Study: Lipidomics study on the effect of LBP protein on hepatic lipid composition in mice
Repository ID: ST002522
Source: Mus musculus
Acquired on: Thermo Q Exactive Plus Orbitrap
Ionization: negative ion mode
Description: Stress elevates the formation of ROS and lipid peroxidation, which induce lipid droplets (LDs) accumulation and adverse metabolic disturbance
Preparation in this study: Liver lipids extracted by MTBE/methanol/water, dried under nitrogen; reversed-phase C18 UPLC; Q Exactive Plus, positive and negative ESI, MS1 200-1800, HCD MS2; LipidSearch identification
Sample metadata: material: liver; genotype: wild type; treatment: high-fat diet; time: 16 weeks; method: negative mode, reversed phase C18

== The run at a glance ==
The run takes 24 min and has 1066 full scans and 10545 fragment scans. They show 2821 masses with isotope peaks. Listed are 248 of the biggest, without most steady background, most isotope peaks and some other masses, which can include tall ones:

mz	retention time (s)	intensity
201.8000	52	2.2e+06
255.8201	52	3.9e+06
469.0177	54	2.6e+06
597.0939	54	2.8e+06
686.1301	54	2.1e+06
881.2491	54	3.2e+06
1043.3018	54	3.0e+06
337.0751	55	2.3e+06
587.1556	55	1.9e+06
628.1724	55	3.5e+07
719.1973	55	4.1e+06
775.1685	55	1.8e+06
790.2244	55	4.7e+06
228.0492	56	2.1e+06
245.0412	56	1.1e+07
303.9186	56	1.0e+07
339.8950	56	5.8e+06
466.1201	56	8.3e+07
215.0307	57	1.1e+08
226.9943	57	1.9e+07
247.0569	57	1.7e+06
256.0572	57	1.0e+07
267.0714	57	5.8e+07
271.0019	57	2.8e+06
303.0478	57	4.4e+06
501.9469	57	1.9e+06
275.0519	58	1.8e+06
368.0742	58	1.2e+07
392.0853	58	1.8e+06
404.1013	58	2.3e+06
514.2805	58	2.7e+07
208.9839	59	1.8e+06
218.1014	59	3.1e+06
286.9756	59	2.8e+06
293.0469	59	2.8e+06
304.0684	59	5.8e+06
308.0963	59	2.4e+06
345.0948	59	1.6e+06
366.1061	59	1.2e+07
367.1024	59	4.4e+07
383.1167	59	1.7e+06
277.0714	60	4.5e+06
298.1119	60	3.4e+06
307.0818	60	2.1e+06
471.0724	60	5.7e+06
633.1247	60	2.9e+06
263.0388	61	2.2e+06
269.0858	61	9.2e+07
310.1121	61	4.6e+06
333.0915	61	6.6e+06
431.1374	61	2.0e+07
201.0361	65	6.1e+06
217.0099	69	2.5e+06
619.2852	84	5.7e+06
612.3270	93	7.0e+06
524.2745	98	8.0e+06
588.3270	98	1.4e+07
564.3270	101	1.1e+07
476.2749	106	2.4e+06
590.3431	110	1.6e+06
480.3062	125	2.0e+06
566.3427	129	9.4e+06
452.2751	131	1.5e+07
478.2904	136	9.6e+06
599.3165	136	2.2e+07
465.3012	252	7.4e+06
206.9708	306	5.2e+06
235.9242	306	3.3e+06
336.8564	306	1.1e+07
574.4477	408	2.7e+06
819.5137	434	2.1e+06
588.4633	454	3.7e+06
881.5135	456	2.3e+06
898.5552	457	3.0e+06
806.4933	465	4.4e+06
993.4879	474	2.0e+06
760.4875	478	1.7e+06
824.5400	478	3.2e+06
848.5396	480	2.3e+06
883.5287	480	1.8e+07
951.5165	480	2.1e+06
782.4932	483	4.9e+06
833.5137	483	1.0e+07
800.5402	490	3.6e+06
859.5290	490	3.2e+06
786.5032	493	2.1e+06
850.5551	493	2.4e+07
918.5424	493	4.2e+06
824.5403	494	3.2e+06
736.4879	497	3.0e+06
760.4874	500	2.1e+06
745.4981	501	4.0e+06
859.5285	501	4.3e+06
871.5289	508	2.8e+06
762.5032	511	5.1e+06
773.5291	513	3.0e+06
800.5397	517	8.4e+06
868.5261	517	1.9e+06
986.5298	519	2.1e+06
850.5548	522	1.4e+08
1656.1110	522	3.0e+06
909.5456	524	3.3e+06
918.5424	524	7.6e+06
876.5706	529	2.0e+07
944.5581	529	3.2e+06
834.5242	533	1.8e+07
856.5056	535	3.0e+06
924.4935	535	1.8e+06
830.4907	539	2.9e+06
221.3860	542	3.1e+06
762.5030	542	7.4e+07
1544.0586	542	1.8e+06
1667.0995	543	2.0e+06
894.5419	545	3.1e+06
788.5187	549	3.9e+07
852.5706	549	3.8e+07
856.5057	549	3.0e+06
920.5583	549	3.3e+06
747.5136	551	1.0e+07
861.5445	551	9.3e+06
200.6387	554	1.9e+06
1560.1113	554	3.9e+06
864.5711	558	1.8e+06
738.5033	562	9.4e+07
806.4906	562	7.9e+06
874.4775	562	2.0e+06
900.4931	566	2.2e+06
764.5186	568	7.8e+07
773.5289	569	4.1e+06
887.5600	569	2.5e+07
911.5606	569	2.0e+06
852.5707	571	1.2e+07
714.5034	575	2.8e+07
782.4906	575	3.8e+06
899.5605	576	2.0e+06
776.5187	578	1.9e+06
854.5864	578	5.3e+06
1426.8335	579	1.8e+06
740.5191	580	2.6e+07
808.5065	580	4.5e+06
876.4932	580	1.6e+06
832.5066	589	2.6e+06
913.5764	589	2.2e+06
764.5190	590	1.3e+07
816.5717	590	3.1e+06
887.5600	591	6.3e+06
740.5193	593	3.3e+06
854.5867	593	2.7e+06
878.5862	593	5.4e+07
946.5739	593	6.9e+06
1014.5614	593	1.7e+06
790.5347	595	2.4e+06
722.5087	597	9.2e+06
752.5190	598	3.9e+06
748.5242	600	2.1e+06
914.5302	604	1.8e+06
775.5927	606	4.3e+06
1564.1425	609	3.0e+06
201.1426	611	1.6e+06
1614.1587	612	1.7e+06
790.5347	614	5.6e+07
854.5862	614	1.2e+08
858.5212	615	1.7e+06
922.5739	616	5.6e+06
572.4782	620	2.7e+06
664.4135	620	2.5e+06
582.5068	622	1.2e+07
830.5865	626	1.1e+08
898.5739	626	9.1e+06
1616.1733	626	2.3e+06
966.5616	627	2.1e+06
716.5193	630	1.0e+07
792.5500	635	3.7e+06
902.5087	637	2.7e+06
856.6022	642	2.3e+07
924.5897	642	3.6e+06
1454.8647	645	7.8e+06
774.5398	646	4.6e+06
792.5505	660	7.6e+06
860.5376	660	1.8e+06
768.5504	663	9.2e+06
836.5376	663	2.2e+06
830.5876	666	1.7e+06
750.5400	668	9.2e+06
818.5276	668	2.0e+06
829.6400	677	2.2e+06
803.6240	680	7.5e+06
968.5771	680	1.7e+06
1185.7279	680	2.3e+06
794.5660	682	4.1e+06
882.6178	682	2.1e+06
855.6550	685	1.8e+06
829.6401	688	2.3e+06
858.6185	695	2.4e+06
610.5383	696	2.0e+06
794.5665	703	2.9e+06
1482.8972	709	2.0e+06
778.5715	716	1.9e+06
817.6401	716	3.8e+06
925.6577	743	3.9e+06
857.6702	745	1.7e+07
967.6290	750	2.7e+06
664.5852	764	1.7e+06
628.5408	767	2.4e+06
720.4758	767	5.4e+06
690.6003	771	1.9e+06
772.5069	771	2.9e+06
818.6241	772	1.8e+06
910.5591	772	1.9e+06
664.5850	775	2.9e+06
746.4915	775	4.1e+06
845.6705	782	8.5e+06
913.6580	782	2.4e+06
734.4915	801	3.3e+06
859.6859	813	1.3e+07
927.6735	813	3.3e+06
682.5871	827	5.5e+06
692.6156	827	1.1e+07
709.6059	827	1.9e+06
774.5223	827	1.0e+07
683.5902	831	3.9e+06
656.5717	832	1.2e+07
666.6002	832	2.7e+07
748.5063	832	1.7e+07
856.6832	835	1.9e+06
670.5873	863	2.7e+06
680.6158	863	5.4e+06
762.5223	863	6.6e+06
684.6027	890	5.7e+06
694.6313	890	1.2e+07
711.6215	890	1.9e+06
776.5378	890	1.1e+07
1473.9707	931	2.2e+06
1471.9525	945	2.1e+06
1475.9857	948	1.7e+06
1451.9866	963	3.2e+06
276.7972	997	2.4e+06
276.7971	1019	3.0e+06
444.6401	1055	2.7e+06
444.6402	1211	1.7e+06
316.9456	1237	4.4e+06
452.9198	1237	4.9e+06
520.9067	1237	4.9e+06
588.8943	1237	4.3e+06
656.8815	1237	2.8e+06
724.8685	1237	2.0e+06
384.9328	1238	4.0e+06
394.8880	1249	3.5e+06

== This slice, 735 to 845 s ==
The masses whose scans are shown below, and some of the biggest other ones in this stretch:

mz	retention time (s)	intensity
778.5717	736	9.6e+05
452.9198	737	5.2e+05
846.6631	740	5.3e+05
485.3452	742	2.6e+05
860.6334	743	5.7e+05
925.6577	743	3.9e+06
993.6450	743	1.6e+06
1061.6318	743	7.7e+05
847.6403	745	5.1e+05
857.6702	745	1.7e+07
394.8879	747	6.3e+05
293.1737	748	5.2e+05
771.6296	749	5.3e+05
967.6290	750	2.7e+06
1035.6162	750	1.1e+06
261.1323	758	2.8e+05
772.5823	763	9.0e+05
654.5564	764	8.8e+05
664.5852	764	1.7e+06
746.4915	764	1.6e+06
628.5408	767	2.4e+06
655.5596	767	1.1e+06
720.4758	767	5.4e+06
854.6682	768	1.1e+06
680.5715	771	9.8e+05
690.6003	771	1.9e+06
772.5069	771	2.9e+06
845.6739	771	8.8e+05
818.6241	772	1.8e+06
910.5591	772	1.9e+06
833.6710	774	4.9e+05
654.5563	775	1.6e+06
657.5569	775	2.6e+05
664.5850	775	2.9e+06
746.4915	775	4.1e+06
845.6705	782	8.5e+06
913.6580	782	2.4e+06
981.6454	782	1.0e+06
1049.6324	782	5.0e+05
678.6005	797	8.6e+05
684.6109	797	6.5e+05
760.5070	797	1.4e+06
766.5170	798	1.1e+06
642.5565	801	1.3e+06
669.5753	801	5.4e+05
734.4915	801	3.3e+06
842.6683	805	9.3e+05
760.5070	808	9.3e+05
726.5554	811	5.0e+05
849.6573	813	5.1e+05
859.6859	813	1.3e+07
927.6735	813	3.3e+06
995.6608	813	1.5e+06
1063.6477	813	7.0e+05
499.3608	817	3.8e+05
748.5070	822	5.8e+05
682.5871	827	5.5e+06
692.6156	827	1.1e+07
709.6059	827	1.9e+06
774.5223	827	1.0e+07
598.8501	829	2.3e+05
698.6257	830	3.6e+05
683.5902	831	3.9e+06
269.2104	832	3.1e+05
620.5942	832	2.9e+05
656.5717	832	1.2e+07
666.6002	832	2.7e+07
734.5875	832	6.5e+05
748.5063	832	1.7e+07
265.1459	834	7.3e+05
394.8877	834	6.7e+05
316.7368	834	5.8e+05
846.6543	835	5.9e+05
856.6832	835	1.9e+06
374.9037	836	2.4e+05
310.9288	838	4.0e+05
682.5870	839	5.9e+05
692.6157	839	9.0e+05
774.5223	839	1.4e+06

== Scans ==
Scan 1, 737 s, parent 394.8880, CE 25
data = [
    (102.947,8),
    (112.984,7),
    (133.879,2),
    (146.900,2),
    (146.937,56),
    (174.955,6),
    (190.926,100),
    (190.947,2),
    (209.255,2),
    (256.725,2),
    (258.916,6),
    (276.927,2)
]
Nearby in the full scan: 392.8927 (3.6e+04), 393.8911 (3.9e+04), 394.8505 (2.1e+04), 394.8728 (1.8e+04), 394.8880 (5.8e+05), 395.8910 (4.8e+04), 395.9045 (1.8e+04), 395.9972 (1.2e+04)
Likely inorganic or metal-containing ion.

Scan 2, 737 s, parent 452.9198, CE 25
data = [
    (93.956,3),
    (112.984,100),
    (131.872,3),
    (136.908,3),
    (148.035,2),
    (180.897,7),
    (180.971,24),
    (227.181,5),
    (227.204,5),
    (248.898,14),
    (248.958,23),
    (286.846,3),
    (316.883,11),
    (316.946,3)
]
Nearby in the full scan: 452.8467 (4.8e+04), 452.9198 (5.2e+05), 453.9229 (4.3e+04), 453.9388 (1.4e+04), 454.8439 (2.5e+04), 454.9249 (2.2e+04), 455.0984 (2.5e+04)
Likely inorganic or metal-containing ion.

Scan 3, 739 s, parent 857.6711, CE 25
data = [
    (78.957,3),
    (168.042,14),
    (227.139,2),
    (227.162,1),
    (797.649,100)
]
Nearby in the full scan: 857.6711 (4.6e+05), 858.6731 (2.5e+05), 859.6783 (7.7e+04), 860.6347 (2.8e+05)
[M+HCOO]- of SM 42:2;O2, C47H93N2O6P (rule-based lipid annotation).
Fragment ions:
- 168.042 C4H11NO4P-
- 797.649 C46H90N2O6P-

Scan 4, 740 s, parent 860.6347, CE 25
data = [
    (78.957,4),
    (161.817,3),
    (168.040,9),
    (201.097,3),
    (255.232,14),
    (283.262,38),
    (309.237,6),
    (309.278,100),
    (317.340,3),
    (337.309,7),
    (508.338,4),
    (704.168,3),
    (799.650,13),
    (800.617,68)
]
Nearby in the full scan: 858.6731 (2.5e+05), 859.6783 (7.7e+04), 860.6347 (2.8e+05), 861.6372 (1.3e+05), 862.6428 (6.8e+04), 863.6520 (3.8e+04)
The ion is C47H91NO10P-. Likely class: Glycerophospholipids.
Fragment ions:
- 255.232 C16H31O2-
- 283.262 C18H35O2-
- 309.278 C20H37O2-
- 337.309 C22H41O2-
- 508.338 C25H51NO7P-

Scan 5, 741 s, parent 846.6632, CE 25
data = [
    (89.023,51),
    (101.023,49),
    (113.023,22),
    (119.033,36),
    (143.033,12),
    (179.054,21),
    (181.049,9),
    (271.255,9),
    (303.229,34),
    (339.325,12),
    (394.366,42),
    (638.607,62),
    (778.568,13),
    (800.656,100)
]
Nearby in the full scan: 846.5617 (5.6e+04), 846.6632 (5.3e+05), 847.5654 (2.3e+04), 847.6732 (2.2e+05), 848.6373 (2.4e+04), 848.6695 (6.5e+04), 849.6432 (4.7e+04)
The ion is C47H92NO11-.
Fragment ions:
- 89.023 C3H5O3-
- 113.023 C5H5O3-
- 119.033 C4H7O4-
- 143.033 C6H7O4-
- 179.054 C6H11O6-
- 181.049 C9H9O4-
- 339.325 C22H43O2-
- 394.366 C25H48NO2-
- 800.656 C46H90NO9-

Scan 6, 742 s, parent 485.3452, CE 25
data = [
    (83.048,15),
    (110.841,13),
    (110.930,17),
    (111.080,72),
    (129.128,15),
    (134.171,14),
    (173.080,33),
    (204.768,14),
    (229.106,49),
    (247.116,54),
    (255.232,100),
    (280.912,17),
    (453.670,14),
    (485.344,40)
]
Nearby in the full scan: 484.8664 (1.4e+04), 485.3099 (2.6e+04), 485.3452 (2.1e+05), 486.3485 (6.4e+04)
The ion is C27H49O7-.
Fragment ions:
- 111.080 C7H11O-
- 129.128 C8H17O-
- 173.080 C8H13O4-
- 229.106 C11H17O5-
- 247.116 C11H19O6-
- 255.232 C16H31O2-
- 485.344 precursor

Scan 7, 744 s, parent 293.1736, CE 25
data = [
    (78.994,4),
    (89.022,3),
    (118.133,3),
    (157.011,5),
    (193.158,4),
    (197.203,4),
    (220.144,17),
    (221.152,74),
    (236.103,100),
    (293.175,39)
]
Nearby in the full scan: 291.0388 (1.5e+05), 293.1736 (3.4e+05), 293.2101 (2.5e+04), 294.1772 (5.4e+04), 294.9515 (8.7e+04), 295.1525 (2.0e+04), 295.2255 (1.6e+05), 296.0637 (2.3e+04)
Ion C17H25O4-, likely [M-H]- of C17H26O4; structure open.
Possible structures for C17H26O4 [M-H]- (probability):
- CC(C)(C)C1=CC(O)(CCC(=O)O)C=C(C(C)(C)C)C1=O, p=36%
- CCOC(=O)C1=CC(O)(C(C)(C)C)C(=O)C(C(C)(C)C)=C1, p=4%
- (3,5-ditert-butyl-4-hydroxyphenyl) 3-hydroxypropanoate, CC(C)(C)c1cc(OC(=O)CCO)cc(C(C)(C)C)c1O, p=4%
- none of these, p=56%
Fragment ions:
- 193.158 C13H21O-
- 220.144 C14H20O2-•
- 221.152 C14H21O2-
- 236.103 C13H16O4-•
- 293.175 precursor

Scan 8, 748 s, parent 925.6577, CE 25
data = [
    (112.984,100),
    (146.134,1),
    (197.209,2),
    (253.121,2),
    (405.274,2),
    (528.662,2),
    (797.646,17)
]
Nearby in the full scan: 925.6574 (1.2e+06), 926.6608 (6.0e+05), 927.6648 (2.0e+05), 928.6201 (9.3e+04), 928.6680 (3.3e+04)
Appears at about the same time as scan 3, and together they fit one molecule, C47H93N2O6P, as [M+HCOO]- there and [M+HCOO+HCOONa]- here. The ion is then C49H95N2NaO10P-.
Fragment ions:
- 112.984 C2H2NaO4-

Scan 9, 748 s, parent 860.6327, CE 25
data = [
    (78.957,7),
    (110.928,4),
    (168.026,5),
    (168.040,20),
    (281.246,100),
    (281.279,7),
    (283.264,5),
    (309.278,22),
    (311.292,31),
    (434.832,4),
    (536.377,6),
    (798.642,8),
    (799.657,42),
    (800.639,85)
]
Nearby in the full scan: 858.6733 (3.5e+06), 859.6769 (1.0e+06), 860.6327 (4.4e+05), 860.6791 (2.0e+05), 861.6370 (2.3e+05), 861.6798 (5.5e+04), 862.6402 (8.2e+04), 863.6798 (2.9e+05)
[M+HCOO]- of PC 38:1, C46H90NO8P.
Fragment ions:
- 281.246 C18H33O2-
- 309.278 C20H37O2-
- 311.292 C20H39O2-

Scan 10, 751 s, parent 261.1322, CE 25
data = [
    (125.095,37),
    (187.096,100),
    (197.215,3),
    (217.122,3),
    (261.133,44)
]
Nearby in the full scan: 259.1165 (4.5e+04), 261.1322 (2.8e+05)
The ion is C12H21O6-.
Fragment ions:
- 187.096 C9H15O4-
- 261.133 precursor

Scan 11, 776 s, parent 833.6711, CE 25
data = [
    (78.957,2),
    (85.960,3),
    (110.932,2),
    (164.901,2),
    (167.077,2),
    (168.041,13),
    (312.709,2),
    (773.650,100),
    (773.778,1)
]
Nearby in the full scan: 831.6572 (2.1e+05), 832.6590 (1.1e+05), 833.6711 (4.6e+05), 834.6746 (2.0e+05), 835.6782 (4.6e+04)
[M+HCOO]- of SM 40:0;O2, C45H93N2O6P (rule-based lipid annotation). Sum composition; the individual chains are not resolved.
Fragment ions:
- 168.041 C4H11NO4P-
- 773.650 C44H90N2O6P-

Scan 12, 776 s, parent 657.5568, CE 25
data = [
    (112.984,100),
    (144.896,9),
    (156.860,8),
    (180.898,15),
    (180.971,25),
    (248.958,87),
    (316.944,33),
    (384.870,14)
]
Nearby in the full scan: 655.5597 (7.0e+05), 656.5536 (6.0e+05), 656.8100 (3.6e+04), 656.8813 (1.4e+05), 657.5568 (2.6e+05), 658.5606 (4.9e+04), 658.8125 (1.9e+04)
Likely inorganic or metal-containing ion.

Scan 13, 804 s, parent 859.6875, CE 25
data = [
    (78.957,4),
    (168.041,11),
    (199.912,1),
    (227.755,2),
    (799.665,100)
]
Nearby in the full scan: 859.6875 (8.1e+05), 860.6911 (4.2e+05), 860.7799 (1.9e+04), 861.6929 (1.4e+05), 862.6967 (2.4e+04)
Level 3: SM 42:1;O2 | C47H95N2O6P | [M+HCOO]-. Only the total of carbons and double bonds is known.
Fragment ions:
- 168.041 C4H11NO4P-
- 799.665 C46H92N2O6P-

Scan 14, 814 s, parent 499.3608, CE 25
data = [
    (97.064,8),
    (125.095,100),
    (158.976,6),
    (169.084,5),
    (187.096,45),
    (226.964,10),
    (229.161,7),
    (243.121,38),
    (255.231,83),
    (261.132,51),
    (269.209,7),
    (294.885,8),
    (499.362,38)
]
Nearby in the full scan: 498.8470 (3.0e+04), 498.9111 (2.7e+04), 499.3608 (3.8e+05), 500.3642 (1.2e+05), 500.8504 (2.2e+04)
The ion is C28H51O7-.
Fragment ions:
- 125.095 C8H13O-
- 187.096 C9H15O4-
- 243.121 C12H19O5-
- 255.231 C16H31O2-
- 261.132 C12H21O6-
- 269.209 C16H29O3-
- 499.362 precursor

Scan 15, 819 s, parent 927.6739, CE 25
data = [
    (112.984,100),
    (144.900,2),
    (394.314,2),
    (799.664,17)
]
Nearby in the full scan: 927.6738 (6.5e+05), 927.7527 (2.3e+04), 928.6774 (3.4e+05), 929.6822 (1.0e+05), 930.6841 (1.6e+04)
This mass peaks at the same time as that of scan 13, and together they fit one molecule, C47H95N2O6P, as [M+HCOO]- there and [M+HCOO+HCOONa]- here. The ion is then C49H97N2NaO10P-.
Fragment ions:
- 112.984 C2H2NaO4-

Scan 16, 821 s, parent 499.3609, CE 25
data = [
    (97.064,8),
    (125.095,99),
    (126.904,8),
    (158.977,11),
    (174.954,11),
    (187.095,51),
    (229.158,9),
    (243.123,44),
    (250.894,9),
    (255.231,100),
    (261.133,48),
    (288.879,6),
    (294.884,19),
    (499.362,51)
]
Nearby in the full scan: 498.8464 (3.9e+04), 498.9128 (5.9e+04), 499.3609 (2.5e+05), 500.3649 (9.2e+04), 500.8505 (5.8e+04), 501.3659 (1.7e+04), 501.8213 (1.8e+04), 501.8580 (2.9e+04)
The ion is C28H51O7-. Likely class: Glycerolipids.
Fragment ions:
- 97.064 C6H9O-
- 187.095 C9H15O4-
- 229.158 C16H21O-
- 243.123 C12H19O5-
- 255.231 C16H31O2-
- 261.133 C12H21O6-
- 499.362 precursor

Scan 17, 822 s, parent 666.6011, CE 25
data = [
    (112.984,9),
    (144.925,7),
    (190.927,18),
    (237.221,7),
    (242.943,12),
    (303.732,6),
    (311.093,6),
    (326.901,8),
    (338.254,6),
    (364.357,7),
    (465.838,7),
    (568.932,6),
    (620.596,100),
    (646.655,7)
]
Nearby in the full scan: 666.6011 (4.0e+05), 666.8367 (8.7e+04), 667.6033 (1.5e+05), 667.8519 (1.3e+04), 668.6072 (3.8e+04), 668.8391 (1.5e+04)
The ion is C41H80NO5-. Likely class: Sphingolipids.
Fragment ions:
- 237.221 C16H29O-
- 620.596 C40H78NO3-

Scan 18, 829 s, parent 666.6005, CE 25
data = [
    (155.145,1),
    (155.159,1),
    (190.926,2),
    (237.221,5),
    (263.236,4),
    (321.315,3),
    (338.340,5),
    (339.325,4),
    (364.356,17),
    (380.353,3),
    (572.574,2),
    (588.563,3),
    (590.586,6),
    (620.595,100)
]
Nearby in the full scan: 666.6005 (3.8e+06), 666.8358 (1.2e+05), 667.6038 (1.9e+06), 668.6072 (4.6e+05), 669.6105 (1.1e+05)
The ion is C41H80NO5-.
Fragment ions:
- 237.221 C16H29O-
- 263.236 C18H31O-
- 338.340 C22H44NO-
- 364.356 C24H46NO-
- 620.595 C40H78NO3-

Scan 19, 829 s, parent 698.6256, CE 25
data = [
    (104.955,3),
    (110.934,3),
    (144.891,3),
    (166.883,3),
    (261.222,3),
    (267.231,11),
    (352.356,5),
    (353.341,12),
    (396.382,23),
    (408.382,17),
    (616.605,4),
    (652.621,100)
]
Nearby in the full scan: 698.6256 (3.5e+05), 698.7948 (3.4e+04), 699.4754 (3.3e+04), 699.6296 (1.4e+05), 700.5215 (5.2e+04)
The ion is C42H84NO6-.
Fragment ions:
- 267.231 C17H31O2-
- 352.356 C23H46NO-
- 353.341 C23H45O2-
- 396.382 C25H50NO2-
- 408.382 C26H50NO2-
- 652.621 C41H82NO4-

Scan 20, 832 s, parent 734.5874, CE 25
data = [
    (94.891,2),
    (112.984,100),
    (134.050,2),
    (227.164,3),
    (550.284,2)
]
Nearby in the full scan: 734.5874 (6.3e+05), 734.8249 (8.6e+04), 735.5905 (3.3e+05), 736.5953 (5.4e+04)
Comes out with scan 17, and together they fit one molecule, C40H79NO3, as [M+HCOO]- there and [M+HCOO+HCOONa]- here. So this ion is probably C42H81NNaO7-.
Fragment ions:
- 112.984 C2H2NaO4-

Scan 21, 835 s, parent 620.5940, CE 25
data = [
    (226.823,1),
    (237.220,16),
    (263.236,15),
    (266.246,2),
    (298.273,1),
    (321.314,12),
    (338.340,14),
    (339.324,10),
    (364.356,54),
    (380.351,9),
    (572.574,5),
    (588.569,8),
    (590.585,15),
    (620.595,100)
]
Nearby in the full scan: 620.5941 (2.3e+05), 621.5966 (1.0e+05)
This mass peaks at the same time as that of scan 17, and together they fit one molecule, C40H79NO3, as [M+HCOO]- there and [M-H]- here. Tentative: Cer 40:1;O2 (C40H79NO3, [M-H]-).
Fragment ions:
- 237.220 C16H29O-
- 263.236 C18H31O-
- 298.273 C18H36NO2-
- 321.314 C22H41O-
- 338.340 C22H44NO-
- 339.324 C22H43O2-
- 364.356 C24H46NO-
- 380.351 C24H46NO2-
- 588.569 C39H74NO2-
- 590.585 C39H76NO2-
- 620.595 precursor

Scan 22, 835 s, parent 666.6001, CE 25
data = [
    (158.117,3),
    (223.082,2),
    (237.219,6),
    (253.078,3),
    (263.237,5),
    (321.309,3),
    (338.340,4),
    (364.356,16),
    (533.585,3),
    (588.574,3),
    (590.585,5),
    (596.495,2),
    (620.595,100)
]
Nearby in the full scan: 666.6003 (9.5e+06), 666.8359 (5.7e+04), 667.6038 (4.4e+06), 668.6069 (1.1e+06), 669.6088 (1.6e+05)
Elutes with scan 21, and the two masses fit one molecule, C40H79NO3, as [M-H]- there and [M+HCOO]- here. That would make the ion C41H80NO5-.
Fragment ions:
- 263.237 C18H31O-
- 338.340 C22H44NO-
- 364.356 C24H46NO-
- 590.585 C39H76NO2-
- 620.595 C40H78NO3-

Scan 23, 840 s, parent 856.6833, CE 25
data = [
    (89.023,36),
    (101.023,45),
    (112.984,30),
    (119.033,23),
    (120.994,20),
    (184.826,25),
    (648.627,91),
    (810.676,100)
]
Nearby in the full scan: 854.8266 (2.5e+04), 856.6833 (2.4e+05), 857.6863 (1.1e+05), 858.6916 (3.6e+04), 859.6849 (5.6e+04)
The ion is C49H94NO10-.
Fragment ions:
- 89.023 C3H5O3-
- 101.023 C4H5O3-
- 119.033 C4H7O4-
- 648.627 C42H82NO3-
- 810.676 C48H92NO8-

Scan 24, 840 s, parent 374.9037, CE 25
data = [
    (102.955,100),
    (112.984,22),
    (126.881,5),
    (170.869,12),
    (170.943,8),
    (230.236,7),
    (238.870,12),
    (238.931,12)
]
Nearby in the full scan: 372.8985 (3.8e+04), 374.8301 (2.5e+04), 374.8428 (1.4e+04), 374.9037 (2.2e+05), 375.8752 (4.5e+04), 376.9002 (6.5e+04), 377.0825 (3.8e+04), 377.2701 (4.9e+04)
Likely salt cluster ion: C5H5O10ClNa5-. This scan alone may not settle the call.

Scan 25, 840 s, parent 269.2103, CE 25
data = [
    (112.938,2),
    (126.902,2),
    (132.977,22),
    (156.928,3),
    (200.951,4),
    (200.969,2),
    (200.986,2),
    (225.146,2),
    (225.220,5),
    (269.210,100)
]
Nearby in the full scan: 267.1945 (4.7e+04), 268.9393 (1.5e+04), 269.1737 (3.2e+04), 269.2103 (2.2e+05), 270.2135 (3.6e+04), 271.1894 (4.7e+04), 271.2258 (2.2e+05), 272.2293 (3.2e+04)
The ion is C16H29O3-. This scan alone may not settle the call.

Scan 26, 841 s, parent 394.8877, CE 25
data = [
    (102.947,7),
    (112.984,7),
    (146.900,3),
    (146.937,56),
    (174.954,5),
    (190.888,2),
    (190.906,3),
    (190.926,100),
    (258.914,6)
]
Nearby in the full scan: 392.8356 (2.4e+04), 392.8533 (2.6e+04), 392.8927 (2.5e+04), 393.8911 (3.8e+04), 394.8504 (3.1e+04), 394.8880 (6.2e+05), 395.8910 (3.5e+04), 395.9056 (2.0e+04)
Likely inorganic or metal-containing ion.

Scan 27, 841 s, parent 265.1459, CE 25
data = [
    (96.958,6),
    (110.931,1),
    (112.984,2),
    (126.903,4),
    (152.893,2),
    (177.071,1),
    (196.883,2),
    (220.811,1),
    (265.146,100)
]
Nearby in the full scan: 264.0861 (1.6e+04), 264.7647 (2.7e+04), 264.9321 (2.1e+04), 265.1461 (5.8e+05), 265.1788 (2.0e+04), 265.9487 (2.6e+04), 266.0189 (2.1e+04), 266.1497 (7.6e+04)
Likely inorganic or metal-containing ion.

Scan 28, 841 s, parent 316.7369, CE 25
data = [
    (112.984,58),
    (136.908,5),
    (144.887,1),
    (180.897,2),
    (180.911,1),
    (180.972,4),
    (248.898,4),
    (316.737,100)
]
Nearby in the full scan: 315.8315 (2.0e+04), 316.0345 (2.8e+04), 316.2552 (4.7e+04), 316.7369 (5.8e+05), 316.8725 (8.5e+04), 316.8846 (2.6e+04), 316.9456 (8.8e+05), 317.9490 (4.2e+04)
Likely inorganic or metal-containing ion. The spectrum may be mixed.

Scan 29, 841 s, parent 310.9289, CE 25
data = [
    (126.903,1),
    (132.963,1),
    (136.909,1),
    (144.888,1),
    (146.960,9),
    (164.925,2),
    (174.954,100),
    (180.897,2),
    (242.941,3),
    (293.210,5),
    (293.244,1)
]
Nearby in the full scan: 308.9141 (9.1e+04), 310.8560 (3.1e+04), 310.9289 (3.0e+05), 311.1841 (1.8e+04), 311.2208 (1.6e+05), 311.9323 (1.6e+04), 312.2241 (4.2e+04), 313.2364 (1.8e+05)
Likely inorganic or metal-containing ion.

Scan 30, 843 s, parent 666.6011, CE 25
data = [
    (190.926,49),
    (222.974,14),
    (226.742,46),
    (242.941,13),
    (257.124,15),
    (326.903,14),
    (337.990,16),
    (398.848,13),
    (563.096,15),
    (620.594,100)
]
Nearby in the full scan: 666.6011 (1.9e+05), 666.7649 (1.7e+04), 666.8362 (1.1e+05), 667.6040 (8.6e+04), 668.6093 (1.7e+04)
Appears at about the same time as scan 21, and together they fit one molecule, C40H79NO3, as [M-H]- there and [M+HCOO]- here. That would make the ion C41H80NO5-.

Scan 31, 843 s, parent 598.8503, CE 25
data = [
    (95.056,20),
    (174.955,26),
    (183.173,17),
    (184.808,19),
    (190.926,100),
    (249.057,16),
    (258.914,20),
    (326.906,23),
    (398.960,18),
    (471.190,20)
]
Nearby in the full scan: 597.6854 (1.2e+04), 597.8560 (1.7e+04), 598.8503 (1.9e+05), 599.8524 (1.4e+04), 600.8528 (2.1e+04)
Likely inorganic or metal-containing ion.

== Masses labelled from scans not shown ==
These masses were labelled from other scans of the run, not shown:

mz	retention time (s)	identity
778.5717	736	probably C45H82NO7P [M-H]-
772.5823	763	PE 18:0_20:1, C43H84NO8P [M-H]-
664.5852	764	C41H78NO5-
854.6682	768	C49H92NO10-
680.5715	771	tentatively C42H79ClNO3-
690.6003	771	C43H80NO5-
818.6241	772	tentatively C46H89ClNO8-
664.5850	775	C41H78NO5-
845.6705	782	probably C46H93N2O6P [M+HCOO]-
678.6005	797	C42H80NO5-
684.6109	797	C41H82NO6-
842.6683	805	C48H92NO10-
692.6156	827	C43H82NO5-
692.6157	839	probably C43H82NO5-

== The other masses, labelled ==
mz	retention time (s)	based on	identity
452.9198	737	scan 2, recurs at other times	probably an inorganic or metal-containing ion (perhaps background, or a peak's tail)
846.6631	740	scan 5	C47H92NO11-
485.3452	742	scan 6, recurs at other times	C27H49O7- (perhaps background, or a peak's tail)
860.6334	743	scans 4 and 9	PC 38:1, C46H90NO8P [M+HCOO]-
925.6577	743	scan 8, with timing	probably [M+HCOO+HCOONa]- of the molecule that gives 857.6702 (SM 42:2;O2)
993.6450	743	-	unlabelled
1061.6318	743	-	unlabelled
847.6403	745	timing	probably [M+Cl]- of the molecule that gives 857.6702 (SM 42:2;O2)
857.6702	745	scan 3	SM 42:2;O2, C47H93N2O6P [M+HCOO]-
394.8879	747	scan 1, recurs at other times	probably an inorganic or metal-containing ion (perhaps background, or a peak's tail)
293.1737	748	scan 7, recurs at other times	probably C17H26O4 [M-H]- (perhaps background, or a peak's tail)
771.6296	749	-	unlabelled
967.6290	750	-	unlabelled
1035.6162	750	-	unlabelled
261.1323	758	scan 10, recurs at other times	C12H21O6- (perhaps background, or a peak's tail)
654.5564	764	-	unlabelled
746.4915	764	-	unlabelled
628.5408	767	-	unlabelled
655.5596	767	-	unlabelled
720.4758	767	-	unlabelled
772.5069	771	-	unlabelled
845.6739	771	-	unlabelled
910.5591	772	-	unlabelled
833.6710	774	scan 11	SM 40:0;O2, C45H93N2O6P [M+HCOO]-
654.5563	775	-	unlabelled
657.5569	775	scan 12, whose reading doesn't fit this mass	unlabelled
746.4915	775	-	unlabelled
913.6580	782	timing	probably [M+HCOO+HCOONa]- of the molecule that gives 845.6705 (C46H93N2O6P)
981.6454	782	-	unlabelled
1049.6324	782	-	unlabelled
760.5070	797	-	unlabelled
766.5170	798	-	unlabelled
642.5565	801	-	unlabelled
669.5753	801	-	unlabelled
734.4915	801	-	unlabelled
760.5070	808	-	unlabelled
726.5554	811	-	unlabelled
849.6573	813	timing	probably [M+Cl]- of the molecule that gives 859.6859 (SM 42:1;O2)
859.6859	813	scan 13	SM 42:1;O2, C47H95N2O6P [M+HCOO]-
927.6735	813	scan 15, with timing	probably [M+HCOO+HCOONa]- of the molecule that gives 859.6859 (SM 42:1;O2)
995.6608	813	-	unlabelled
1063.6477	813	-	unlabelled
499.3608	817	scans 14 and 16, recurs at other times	C28H51O7- (perhaps background, or a peak's tail)
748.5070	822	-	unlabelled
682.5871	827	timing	probably [M+Cl]- of the molecule that gives 692.6156 (C42H81NO3)
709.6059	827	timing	probably [M+NO3]- of the molecule that gives 692.6156 (C42H81NO3)
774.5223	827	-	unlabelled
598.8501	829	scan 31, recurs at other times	probably an inorganic or metal-containing ion (perhaps background, or a peak's tail)
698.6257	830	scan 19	C42H84NO6-
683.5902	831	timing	probably [M+NO3]- of the molecule that gives 620.5942 (tentatively Cer 40:1;O2 or an isomer)
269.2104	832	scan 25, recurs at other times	probably C16H29O3- (perhaps background, or a peak's tail)
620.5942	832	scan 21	tentatively Cer 40:1;O2 or an isomer, C40H79NO3 [M-H]-
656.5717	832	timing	probably [M+Cl]- of the molecule that gives 620.5942 (tentatively Cer 40:1;O2 or an isomer)
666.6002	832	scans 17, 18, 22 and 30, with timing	probably [M+HCOO]- of the molecule that gives 620.5942 (tentatively Cer 40:1;O2 or an isomer)
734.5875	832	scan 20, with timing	probably C42H81NNaO7-, though it may just be [M+CF3COO]- of the molecule that gives 620.5942 (tentatively Cer 40:1;O2 or an isomer)
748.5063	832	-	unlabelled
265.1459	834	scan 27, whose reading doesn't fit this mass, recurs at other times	unlabelled (perhaps background, or a peak's tail)
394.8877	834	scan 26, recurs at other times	probably an inorganic or metal-containing ion (perhaps background, or a peak's tail)
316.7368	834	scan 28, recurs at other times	probably an inorganic or metal-containing ion (perhaps background, or a peak's tail)
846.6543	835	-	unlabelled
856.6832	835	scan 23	C49H94NO10-
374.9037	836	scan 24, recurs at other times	probably a salt cluster ion (perhaps background, or a peak's tail)
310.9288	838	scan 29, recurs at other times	probably an inorganic or metal-containing ion (perhaps background, or a peak's tail)
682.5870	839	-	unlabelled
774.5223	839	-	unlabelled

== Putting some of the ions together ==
- At 745 s, 3 masses probably come from one molecule, SM 42:2;O2 (C47H93N2O6P): 857.6702 [M+HCOO]-, 847.6403 [M+Cl]- and 925.6577 [M+HCOO+HCOONa]-.
- At 782 s, 2 masses probably come from one molecule, C46H93N2O6P: 845.6705 [M+HCOO]- and 913.6580 [M+HCOO+HCOONa]-.
- At 813 s, 3 masses probably come from one molecule, SM 42:1;O2 (C47H95N2O6P): 859.6859 [M+HCOO]-, 849.6573 [M+Cl]- and 927.6735 [M+HCOO+HCOONa]-.
- At 827 s, 3 masses probably come from one molecule, C42H81NO3: 692.6156 [M+HCOO]-, 682.5871 [M+Cl]- and 709.6059 [M+NO3]-.
- At 832 s, 4 masses probably come from one molecule, tentatively Cer 40:1;O2 or an isomer (C40H79NO3): 620.5942 [M-H]-, 666.6002 [M+HCOO]-, 656.5717 [M+Cl]- and 683.5902 [M+NO3]-.